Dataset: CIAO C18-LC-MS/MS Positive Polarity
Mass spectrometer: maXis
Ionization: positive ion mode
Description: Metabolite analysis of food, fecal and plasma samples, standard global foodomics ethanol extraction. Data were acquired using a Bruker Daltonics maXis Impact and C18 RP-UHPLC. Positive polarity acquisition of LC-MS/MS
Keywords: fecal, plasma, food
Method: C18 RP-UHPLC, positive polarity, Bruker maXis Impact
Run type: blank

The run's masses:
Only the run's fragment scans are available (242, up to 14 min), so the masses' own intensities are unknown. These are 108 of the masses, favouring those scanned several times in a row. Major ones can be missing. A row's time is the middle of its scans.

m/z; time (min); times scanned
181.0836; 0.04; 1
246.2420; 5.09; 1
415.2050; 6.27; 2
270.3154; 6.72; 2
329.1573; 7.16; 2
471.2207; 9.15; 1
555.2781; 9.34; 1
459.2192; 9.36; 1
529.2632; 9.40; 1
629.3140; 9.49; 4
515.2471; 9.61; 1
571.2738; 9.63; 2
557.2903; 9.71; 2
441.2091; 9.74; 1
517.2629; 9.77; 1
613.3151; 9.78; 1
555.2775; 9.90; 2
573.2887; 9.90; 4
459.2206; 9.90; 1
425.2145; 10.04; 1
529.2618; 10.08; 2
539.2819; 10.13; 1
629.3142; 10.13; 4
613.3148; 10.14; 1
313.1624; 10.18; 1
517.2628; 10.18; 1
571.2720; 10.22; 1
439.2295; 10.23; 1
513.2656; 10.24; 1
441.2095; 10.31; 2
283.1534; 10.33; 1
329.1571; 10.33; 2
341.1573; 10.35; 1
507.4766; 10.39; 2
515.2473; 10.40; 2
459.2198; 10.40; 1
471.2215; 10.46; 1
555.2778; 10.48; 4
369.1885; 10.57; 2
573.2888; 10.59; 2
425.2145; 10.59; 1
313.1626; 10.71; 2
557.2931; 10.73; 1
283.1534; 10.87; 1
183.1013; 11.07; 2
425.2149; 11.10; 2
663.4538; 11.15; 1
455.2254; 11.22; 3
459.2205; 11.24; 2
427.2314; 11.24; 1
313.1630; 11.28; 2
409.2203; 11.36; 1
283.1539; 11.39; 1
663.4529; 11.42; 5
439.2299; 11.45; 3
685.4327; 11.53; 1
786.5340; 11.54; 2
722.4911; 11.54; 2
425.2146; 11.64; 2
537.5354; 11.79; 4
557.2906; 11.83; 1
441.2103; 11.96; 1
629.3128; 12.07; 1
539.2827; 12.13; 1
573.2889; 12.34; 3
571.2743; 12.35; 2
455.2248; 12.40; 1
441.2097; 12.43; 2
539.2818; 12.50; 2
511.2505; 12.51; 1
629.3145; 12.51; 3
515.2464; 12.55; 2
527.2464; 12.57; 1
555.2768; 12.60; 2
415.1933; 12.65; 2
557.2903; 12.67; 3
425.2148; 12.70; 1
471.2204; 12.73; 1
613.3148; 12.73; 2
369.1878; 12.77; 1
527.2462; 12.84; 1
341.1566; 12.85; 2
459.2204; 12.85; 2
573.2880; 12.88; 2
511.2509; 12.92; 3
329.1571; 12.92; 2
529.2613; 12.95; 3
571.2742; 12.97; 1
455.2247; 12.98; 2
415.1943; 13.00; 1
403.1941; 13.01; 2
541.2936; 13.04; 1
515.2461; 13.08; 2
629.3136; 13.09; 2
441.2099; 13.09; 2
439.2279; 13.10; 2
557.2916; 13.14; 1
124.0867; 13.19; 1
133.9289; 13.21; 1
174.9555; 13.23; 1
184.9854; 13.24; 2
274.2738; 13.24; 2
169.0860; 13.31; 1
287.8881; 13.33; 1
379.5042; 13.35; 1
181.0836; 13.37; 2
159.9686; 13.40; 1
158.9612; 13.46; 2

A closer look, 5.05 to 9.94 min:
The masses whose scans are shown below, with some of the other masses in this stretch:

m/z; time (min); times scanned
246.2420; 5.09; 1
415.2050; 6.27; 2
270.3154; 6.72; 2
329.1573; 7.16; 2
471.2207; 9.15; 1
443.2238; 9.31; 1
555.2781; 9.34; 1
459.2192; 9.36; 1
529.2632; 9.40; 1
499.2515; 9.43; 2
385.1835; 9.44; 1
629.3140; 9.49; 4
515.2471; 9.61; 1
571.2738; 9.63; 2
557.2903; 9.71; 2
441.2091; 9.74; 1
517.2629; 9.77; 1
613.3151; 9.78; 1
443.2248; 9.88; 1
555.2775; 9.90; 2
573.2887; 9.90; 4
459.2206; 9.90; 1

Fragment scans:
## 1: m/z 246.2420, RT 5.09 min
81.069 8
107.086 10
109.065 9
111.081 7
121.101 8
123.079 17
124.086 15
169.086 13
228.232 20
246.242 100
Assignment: Composition C14H32NO2+; not identified further. This scan alone may not settle the call.

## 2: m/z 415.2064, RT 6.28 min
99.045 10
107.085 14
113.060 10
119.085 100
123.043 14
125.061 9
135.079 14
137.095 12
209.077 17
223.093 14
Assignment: Best ion formula, uncertain: C22H32NaO6+. This scan alone may not settle the call.
Ranked candidates for C22H32O6 [M+Na]+:
CC(=O)OC1(C)C(OC(=O)C2(C)OC2C)CCC2(C)CC(=O)C(=C(C)C)CC21: 0.14
something else: 0.86
Peak formulas, by exact mass:
135.079 = C9H11O+
119.085 = C9H11+
113.060 = C6H9O2+
107.085 = C8H11+
99.045 = C5H7O2+

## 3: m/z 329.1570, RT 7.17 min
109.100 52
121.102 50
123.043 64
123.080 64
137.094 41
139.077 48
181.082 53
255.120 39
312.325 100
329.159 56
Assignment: Not annotated.

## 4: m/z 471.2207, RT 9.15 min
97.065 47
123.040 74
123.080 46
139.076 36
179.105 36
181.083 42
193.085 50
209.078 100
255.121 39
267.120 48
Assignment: Not annotated.

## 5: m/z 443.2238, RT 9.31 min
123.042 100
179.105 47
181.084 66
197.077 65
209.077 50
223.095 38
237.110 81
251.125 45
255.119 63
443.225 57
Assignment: Best ion formula, uncertain: C20H36NaO9+. This scan alone may not settle the call.
Peak formulas, by exact mass:
443.225 = C20H36NaO9+ precursor
251.125 = C12H20NaO4+ loss of C8H16O5

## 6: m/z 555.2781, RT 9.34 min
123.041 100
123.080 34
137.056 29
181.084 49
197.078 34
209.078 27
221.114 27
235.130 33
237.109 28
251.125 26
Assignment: Not annotated.

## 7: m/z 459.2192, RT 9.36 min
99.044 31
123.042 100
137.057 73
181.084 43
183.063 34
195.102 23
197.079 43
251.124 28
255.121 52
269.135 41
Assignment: Likely magnesium adduct ion: MgC16H38N3O8Cl+.

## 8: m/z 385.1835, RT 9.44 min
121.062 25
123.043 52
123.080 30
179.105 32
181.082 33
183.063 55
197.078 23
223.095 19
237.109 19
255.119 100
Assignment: Formula candidates: C17H30NaO8+, score 0.16.

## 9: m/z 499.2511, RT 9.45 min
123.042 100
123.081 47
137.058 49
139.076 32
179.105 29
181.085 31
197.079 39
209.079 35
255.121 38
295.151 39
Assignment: Likely formula C23H40O10 ([M+Na]+, ion C23H40NaO10+). This scan alone may not settle the call.

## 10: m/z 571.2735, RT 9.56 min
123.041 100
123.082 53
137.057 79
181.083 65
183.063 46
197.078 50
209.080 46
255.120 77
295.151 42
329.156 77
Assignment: Formula candidates: C26H44NaO12+, score 0.14.

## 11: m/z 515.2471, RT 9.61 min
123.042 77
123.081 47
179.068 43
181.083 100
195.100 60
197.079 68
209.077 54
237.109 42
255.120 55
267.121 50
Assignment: Best ion formula, uncertain: C23H40NaO11+. This scan alone may not settle the call.

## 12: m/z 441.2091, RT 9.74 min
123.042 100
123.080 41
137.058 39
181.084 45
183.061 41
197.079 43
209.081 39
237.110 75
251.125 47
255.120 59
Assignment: Best ion formula, uncertain: C20H34NaO9+. This scan alone may not settle the call.
Peak formulas, by exact mass:
251.125 = C12H20NaO4+ loss of C8H14O5

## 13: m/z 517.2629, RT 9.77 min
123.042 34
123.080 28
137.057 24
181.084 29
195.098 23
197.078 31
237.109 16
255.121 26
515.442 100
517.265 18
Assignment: Unknown.

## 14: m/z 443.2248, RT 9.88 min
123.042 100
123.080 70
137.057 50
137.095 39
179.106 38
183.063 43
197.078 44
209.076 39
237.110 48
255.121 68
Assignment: Likely formula C20H36O9 ([M+Na]+, ion C20H36NaO9+).

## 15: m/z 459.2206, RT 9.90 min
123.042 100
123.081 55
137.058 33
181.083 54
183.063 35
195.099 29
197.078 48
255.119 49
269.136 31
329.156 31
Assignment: Best ion formula, uncertain: C20H36NaO10+. This ion alone may not settle the call.
Peak formulas, by exact mass:
329.156 = C14H26NaO7+ loss of C6H10O3
269.136 = C12H22NaO5+ loss of C8H14O5

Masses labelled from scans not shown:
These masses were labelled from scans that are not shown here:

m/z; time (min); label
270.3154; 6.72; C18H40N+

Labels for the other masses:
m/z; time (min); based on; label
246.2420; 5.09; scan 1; probably C14H32NO2+
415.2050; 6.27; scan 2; tentatively C22H32NaO6+
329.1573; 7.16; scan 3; unknown
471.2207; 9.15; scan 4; unknown
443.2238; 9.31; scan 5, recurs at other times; tentatively C20H36NaO9+ (perhaps background, or a peak's tail)
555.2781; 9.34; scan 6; unknown
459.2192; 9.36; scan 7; probably a magnesium adduct ion
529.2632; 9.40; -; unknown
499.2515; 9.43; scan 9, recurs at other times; probably C23H40O10 [M+Na]+ (perhaps background, or a peak's tail)
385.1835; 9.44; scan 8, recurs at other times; unknown (perhaps background, or a peak's tail)
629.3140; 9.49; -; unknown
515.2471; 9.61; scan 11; tentatively C23H40NaO11+
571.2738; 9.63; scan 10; unknown
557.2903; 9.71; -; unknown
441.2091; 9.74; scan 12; tentatively C20H34NaO9+
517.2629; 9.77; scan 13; unknown
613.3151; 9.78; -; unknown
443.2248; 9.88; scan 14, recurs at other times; probably C20H36O9 [M+Na]+ (perhaps background, or a peak's tail)
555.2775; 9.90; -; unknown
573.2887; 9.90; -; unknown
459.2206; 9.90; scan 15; tentatively C20H36NaO10+